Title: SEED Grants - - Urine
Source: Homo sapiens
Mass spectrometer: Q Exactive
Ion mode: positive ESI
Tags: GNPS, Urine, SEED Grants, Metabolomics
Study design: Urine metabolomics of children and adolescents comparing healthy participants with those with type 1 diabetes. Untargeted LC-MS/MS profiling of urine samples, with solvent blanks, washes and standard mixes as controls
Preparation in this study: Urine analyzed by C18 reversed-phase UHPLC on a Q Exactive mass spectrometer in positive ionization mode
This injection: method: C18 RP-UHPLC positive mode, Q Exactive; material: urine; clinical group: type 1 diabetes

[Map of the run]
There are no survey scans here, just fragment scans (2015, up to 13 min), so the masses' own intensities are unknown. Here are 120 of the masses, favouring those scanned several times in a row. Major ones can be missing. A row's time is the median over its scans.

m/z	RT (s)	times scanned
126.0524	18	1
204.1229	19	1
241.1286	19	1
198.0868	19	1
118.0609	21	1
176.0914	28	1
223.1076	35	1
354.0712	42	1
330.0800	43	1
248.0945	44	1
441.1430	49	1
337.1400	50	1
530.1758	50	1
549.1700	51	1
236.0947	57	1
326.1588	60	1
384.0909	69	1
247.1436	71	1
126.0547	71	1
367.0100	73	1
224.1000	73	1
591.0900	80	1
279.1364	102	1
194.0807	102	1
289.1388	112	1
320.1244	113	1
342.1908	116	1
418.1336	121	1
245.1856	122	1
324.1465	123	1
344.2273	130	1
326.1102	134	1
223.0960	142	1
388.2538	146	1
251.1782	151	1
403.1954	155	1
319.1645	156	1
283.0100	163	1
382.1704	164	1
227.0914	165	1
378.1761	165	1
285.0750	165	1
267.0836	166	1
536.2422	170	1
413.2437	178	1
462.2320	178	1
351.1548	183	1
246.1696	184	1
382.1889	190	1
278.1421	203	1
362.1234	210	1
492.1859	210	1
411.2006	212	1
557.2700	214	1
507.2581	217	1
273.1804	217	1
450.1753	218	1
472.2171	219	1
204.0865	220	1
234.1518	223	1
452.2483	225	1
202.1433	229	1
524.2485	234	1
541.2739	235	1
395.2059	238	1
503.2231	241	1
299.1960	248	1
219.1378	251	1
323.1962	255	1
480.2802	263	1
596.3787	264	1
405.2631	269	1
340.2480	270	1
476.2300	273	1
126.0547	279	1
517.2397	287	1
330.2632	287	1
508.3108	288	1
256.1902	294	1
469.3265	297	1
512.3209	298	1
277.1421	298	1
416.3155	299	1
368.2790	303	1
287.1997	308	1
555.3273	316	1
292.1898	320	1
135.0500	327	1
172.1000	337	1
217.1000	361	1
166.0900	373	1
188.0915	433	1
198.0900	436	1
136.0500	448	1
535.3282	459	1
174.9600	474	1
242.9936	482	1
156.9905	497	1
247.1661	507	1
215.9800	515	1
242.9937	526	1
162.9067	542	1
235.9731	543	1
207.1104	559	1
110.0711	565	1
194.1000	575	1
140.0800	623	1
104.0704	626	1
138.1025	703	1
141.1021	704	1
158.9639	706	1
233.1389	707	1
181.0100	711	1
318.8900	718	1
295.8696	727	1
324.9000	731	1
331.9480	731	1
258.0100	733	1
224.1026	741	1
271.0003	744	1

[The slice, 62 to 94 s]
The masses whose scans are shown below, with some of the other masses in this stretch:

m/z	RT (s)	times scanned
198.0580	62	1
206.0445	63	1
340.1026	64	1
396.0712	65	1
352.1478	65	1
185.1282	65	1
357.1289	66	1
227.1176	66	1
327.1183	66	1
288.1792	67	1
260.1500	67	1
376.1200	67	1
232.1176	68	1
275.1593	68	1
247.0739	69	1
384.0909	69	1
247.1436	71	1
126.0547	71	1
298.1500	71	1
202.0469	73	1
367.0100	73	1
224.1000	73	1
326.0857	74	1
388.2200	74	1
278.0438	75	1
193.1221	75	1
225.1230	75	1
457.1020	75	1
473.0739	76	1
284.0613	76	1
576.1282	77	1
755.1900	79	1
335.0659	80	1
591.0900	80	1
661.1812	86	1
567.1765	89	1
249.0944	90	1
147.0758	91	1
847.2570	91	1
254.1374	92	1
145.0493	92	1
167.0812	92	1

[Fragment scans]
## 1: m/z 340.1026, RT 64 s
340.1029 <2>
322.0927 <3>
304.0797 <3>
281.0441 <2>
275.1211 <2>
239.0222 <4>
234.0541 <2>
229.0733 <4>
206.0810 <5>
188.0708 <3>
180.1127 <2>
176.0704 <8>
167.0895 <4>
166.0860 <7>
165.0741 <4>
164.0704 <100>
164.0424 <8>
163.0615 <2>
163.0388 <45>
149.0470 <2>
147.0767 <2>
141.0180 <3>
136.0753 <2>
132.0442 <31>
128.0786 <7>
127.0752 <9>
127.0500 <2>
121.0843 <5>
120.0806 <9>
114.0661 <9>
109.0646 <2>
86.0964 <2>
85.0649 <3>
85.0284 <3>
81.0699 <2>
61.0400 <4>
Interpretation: Likely formula C15H17NO8 ([M+H]+, ion C15H18NO8+). Estimated probability 0.98.
Annotated peaks: 120.0806: C8H10N+ | 127.0752: C7H11O2+ | 132.0442: C8H6NO+ | 163.0388: C9H7O3+ | 164.0704: C9H10NO2+ | 166.0860: C9H12NO2+ | 176.0704: C10H10NO2+ | 206.0810: C11H12NO3+ | 340.1029: C15H18NO8+ (precursor)

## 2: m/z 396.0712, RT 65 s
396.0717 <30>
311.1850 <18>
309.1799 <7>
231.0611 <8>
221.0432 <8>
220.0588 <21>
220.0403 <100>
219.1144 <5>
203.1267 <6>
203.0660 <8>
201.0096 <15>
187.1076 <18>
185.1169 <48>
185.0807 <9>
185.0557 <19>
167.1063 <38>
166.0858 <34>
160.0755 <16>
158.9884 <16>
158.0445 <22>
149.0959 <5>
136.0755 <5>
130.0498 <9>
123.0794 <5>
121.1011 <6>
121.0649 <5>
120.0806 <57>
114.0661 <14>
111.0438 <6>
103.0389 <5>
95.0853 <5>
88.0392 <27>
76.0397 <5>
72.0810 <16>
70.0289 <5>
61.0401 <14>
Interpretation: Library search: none. Candidate ion formulas, none certain: C12H20N3O8P2+, score 0.23. Mass differences fit C6H8O6 to 220.0403. Small ions: 149.0959 C10H13O+, 130.0498 C5H8NO3+, 121.1011 C9H13+, 120.0806 C8H10N+, 114.0661 C4H8N3O+, 111.0438 C6H7O2+, 95.0853 C7H11+, 88.0392 C3H6NO2+, 76.0397 C2H6NO2+, 72.0810 C4H10N+. Possible markers: 120.0806 (phenylalanine immonium).

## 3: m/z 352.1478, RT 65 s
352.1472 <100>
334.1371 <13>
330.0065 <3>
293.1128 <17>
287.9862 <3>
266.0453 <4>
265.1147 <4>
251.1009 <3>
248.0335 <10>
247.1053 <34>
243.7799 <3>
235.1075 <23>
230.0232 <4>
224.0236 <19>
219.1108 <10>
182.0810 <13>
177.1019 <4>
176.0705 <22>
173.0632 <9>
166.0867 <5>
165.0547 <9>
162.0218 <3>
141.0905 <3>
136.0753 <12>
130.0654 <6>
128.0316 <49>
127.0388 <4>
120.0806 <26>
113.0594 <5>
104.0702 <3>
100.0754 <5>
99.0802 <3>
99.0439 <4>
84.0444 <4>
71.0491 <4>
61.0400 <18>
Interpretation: Likely formula C14H23N3O6 ([M+Na]+, ion C14H23N3NaO6+). Estimated probability 0.90.
Annotated peaks: 71.0491: C4H7O+ | 84.0444: C4H6NO+ | 99.0439: C5H7O2+ | 99.0802: C6H11O+ | 100.0754: C5H10NO+ | 104.0702: C4H10NO2+ | 113.0594: C6H9O2+ | 120.0806: C8H10N+ | 127.0388: C6H7O3+ | 128.0316: C3H7NNaO3+ | 130.0654: C9H8N+ | 136.0753: C8H10NO+ | 141.0905: C8H13O2+ | 165.0547: C9H9O3+ | 166.0867: C9H12NO2+ | 176.0705: C10H10NO2+ | 177.1019: C10H13N2O+ | 182.0810: C9H12NO3+ | 219.1108: C10H16N2NaO2+ | 235.1075: C12H15N2O3+ | 247.1053: C11H16N2NaO3+ | 251.1009: C10H16N2NaO4+ | 265.1147: C11H18N2NaO4+ (C3H5NO2 lost) | 293.1128: C14H17N2O5+ | 334.1371: C14H21N3NaO5+ (H2O lost) | 352.1472: C14H23N3NaO6+ (precursor)

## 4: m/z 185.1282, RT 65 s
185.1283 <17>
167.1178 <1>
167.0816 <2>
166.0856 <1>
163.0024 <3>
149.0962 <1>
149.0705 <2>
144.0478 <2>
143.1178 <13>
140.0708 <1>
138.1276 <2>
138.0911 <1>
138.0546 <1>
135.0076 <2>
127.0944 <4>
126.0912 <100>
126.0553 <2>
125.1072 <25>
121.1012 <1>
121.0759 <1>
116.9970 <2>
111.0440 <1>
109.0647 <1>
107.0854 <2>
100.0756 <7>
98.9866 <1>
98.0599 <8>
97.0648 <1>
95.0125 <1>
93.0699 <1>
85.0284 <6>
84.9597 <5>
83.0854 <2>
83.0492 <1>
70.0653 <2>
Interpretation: Composition C9H17N2O2+; not identified further. Estimated probability 1.00.
Annotated peaks: 85.0284: C4H5O2+ | 98.0599: C5H8NO+ (C4H9NO lost) | 100.0756: C5H10NO+ (C4H7NO lost) | 125.1072: C7H13N2+ (C2H4O2 lost) | 126.0912: C7H12NO+ (C2H5NO lost) | 143.1178: C7H15N2O+ (C2H2O lost) | 185.1283: C9H17N2O2+ (precursor)

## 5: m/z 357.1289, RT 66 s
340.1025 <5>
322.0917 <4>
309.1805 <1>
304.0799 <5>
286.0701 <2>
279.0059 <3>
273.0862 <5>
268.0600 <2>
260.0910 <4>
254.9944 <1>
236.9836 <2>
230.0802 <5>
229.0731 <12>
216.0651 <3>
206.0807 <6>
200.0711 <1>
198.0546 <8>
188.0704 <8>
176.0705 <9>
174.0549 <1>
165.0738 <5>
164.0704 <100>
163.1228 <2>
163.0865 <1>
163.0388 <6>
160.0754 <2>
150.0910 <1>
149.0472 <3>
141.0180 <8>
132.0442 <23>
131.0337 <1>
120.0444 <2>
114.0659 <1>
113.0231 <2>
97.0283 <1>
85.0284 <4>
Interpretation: Elutes with scan 1, and together they fit one molecule, C15H17NO8, as [M+H]+ there and [M+NH4]+ here. That would make the ion C15H21N2O8+.
Annotated peaks: 132.0442: C8H6NO+ | 141.0180: C6H5O4+ | 163.0388: C9H7O3+ | 164.0704: C9H10NO2+ | 176.0705: C10H10NO2+ | 188.0704: C11H10NO2+ | 198.0546: C12H8NO2+ | 206.0807: C11H12NO3+ | 229.0731: C13H11NO3+• | 230.0802: C13H12NO3+ | 273.0862: C14H13N2O4+ | 322.0917: C15H16NO7+ (H2O + NH3 lost) | 340.1025: C15H18NO8+ (NH3 lost)
Possible structures for C15H17NO8 [M+NH4]+ (probability): 6-Hydroxy-5-methoxyindole glucuronide, COc1cc2cc[nH]c2cc1OC1OC(C(=O)O)C(O)C(O)C1O, p=11% | 5-Hydroxy-6-methoxyindole glucuronide, COc1cc2[nH]ccc2cc1OC1OC(C(=O)O)C(O)C(O)C1O, p=4% | none of these, p=85%

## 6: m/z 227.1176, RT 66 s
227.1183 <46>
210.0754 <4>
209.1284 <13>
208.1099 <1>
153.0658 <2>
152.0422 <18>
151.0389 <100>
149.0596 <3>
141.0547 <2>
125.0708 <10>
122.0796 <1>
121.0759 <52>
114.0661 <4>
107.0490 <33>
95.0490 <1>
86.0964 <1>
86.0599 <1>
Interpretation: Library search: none. Formula: undetermined. Small ions: 121.0759 C7H9N2+, 107.0490 C7H7O+.

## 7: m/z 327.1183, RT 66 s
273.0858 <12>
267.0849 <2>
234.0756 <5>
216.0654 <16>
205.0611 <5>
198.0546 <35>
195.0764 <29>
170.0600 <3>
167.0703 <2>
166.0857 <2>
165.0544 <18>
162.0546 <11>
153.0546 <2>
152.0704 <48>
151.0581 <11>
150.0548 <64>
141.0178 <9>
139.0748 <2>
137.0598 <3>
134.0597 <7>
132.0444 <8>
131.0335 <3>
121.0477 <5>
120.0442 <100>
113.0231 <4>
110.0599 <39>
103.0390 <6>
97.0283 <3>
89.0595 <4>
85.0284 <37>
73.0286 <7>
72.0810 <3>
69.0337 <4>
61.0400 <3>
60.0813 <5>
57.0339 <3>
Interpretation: Likely formula C14H18N2O7 ([M+H]+, ion C14H19N2O7+). Estimated probability 0.93.
Annotated peaks: 60.0813: C3H10N+ | 69.0337: C4H5O+ | 73.0286: C3H5O2+ | 85.0284: C4H5O2+ | 103.0390: C4H7O3+ | 110.0599: C6H8NO+ | 113.0231: C5H5O3+ | 120.0442: C7H6NO+ | 132.0444: C8H6NO+ | 134.0597: C8H8NO+ | 141.0178: C6H5O4+ | 150.0548: C8H8NO2+ | 152.0704: C8H10NO2+ | 162.0546: C9H8NO2+ | 165.0544: C9H9O3+ | 195.0764: C9H11N2O3+ | 198.0546: C12H8NO2+ | 205.0611: C10H9N2O3+ | 216.0654: C12H10NO3+ | 234.0756: C12H12NO4+ (C2H7NO3 lost) | 273.0858: C14H13N2O4+ (3 H2O lost)

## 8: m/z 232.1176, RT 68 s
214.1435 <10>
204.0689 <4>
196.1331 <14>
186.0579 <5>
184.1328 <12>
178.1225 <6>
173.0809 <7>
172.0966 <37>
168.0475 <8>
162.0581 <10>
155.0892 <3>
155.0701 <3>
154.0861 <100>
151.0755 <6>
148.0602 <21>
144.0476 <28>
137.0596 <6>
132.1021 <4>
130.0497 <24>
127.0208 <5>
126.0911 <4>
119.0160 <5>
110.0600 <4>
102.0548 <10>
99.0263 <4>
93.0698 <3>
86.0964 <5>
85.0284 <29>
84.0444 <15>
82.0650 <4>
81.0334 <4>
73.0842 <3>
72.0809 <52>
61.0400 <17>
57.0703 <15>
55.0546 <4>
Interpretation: Composition C10H18NO5+; not identified further. Estimated probability 0.99.
Annotated peaks: 57.0703: C4H9+ | 72.0809: C4H10N+ | 81.0334: C5H5O+ | 82.0650: C5H8N+ | 84.0444: C4H6NO+ | 85.0284: C4H5O2+ | 86.0964: C5H12N+ | 102.0548: C4H8NO2+ | 110.0600: C6H8NO+ | 130.0497: C5H8NO3+ | 137.0596: C8H9O2+ | 148.0602: C5H10NO4+ (C5H8O lost) | 151.0755: C9H11O2+ | 154.0861: C8H12NO2+ (C2H6O3 lost) | 172.0966: C8H14NO3+ (C2H4O2 lost) | 173.0809: C8H13O4+ (C2H5NO lost)

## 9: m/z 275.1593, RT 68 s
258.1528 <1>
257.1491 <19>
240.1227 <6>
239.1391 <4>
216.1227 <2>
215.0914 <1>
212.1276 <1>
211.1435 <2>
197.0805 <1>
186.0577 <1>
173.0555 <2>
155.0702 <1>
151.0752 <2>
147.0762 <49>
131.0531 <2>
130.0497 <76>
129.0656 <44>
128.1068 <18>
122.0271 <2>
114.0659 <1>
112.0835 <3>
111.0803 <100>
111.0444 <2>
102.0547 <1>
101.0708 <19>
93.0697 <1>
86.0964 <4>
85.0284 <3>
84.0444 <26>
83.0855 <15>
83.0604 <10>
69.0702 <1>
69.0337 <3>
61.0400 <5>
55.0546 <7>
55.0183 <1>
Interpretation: Likely formula C12H22N2O5 ([M+H]+, ion C12H23N2O5+). Estimated probability 0.98. Likely class: Carboxylic acids and derivatives.
Annotated peaks: 55.0546: C4H7+ | 83.0604: C4H7N2+ | 83.0855: C6H11+ | 84.0444: C4H6NO+ | 101.0708: C4H9N2O+ | 111.0803: C7H11O+ | 128.1068: C7H14NO+ | 129.0656: C5H9N2O2+ | 130.0497: C5H8NO3+ | 147.0762: C5H11N2O3+ | 239.1391: C12H19N2O3+ (2 H2O lost) | 240.1227: C12H18NO4+ (H2O + NH3 lost) | 257.1491: C12H21N2O4+ (H2O lost)
Possible structures for C12H22N2O5 [M+H]+ (probability): N(2)-(3-hydroxy-3-methylhexanoyl)-glutamine, CCCC(C)(O)CC(=O)NC(CCC(N)=O)C(=O)O, p=6% | 5-amino-2-(3-hydroxyheptanoylamino)-5-oxopentanoic acid, CCCCC(O)CC(=O)NC(CCC(N)=O)C(=O)O (in silico), p=4% | none of these, p=90%

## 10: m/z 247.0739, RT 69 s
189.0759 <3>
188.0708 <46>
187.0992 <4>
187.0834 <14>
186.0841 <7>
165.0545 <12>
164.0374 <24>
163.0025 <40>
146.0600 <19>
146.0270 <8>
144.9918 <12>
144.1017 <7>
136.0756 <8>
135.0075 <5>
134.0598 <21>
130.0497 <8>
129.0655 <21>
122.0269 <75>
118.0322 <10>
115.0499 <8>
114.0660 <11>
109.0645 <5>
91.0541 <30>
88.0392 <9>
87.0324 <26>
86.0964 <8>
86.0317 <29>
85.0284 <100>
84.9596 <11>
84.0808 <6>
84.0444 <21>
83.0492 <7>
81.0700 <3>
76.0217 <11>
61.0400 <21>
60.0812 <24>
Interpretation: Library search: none. Formula: undetermined. Small ions: 144.1017 C7H14NO2+, 136.0756 C8H10NO+, 130.0497 C5H8NO3+, 129.0655 C5H9N2O2+, 115.0499 C4H7N2O2+, 109.0645 C7H9O+, 91.0541 C7H7+, 88.0392 C3H6NO2+, 86.0964 C5H12N+, 85.0284 C4H5O2+, 84.0808 C5H10N+, 84.0444 C4H6NO+, 83.0492 C5H7O+, 60.0812 C3H10N+. Possible markers: 91.0541 (benzyl or tropylium), 85.0284 (the acylcarnitine marker), 84.0444 (glutamate or glutamine fragment).

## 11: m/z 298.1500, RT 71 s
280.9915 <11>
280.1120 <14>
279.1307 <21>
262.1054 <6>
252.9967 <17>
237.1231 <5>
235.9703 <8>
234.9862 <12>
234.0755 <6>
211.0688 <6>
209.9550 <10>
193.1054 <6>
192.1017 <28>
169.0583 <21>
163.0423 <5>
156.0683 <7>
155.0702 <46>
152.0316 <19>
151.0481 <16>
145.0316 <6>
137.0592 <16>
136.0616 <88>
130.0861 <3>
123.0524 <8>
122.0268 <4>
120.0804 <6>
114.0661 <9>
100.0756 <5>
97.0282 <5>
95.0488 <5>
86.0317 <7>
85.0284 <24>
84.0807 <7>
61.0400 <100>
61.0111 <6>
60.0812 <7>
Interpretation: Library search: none. Candidate ion formulas, none certain: C12H20N5O4+, score 0.09. Small ions: 136.0616 C5H6N5+, 114.0661 C4H8N3O+, 85.0284 C4H5O2+, 84.0807 C5H10N+, 60.0812 C3H10N+. Possible markers: 136.0616 (protonated adenine), 85.0284 (the acylcarnitine marker).

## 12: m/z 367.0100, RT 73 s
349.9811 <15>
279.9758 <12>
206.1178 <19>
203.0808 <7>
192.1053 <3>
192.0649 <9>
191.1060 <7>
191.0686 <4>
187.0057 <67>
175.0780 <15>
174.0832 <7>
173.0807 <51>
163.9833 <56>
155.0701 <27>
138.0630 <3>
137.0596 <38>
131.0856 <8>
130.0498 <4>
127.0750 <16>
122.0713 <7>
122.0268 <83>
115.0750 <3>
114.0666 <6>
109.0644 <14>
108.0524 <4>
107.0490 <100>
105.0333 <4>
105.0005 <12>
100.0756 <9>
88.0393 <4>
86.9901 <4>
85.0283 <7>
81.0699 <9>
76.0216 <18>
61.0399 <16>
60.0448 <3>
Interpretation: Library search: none. Formula: undetermined. Small ions: 155.0701 C8H11O3+, 131.0856 C10H11+, 127.0750 C7H11O2+, 122.0713 C6H8N3+, 109.0644 C7H9O+, 107.0490 C7H7O+, 100.0756 C5H10NO+, 85.0283 C4H5O2+, 81.0699 C6H9+.

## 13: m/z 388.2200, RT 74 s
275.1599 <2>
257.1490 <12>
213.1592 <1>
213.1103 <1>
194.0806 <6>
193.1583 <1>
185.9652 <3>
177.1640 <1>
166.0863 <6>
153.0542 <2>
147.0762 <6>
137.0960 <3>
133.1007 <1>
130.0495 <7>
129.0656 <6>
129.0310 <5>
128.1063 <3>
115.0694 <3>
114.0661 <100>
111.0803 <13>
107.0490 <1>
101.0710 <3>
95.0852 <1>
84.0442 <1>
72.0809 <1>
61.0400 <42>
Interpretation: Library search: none. Formula: undetermined. Small ions: 166.0863 C9H12NO2+, 147.0762 C5H11N2O3+, 130.0495 C5H8NO3+, 129.0656 C5H9N2O2+, 114.0661 C4H8N3O+, 111.0803 C7H11O+.

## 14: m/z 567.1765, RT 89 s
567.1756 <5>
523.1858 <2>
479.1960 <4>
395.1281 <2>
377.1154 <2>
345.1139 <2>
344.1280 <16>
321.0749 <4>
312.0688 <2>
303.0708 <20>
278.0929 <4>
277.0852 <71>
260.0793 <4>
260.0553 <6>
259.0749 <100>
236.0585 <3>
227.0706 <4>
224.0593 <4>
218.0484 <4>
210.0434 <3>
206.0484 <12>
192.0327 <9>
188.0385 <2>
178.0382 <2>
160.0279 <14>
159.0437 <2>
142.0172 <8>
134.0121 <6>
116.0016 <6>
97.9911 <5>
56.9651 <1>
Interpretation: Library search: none. Candidate ion formulas, none certain: C24H36KN2O9S+, score 0.08.

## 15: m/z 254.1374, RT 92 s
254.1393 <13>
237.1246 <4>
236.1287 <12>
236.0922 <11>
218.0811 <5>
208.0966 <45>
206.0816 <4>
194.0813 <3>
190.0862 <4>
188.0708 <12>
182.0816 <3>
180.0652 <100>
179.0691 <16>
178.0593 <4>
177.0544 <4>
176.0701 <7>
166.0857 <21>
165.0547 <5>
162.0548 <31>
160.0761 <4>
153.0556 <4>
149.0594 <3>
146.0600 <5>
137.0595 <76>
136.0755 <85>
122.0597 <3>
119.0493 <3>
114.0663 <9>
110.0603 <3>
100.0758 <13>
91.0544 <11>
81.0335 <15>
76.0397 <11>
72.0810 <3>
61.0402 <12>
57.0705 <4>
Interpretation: Best ion formula, uncertain: C13H20NO4+. Estimated probability 0.68.
Annotated peaks: 57.0705: C4H9+ | 76.0397: C2H6NO2+ | 81.0335: C5H5O+ | 91.0544: C7H7+ | 100.0758: C5H10NO+ | 136.0755: C8H10NO+ | 137.0595: C8H9O2+ | 160.0761: C10H10NO+ | 165.0547: C9H9O3+ (C4H11NO lost) | 166.0857: C9H12NO2+ (C4H8O2 lost) | 176.0701: C10H10NO2+ | 177.0544: C10H9O3+ | 179.0691: C10H11O3+ (C3H9NO lost) | 180.0652: C9H10NO3+ (C4H10O lost) | 188.0708: C11H10NO2+ | 208.0966: C11H14NO3+ (C2H6O lost) | 236.1287: C13H18NO3+ (H2O lost) | 254.1393: C13H20NO4+ (precursor)

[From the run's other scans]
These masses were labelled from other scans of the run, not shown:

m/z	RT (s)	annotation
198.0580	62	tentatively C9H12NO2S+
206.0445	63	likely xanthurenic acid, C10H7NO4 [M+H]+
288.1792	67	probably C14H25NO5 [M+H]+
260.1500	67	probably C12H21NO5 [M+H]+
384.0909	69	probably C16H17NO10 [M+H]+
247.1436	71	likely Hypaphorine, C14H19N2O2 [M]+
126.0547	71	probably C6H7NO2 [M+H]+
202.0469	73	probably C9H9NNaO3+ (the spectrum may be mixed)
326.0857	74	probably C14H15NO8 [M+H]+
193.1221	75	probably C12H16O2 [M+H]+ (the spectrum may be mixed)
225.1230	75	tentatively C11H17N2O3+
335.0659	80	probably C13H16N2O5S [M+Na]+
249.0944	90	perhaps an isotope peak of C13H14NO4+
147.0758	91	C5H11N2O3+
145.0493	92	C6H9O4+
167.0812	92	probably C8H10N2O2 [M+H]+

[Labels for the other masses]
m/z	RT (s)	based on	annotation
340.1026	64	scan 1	probably C15H17NO8 [M+H]+
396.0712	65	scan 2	unknown
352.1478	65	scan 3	probably C14H23N3O6 [M+Na]+
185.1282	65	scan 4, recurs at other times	C9H17N2O2+ (perhaps background, or a peak's tail)
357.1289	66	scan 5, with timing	probably [M+NH4]+ of the molecule that gives 340.1026 (C15H17NO8)
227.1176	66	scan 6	unknown
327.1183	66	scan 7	probably C14H18N2O7 [M+H]+
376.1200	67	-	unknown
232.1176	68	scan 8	C10H18NO5+
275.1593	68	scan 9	probably C12H22N2O5 [M+H]+
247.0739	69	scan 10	unknown
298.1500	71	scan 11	unknown
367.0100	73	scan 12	unknown
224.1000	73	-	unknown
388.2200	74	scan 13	unknown
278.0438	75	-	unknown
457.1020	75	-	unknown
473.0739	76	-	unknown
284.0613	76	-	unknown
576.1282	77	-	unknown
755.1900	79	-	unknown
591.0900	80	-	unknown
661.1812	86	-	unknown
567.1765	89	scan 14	unknown
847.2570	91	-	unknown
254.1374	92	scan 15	tentatively C13H20NO4+

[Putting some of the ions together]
- At 64 s, 2 masses probably come from one molecule, C15H17NO8: 340.1026 [M+H]+ and 357.1289 [M+NH4]+.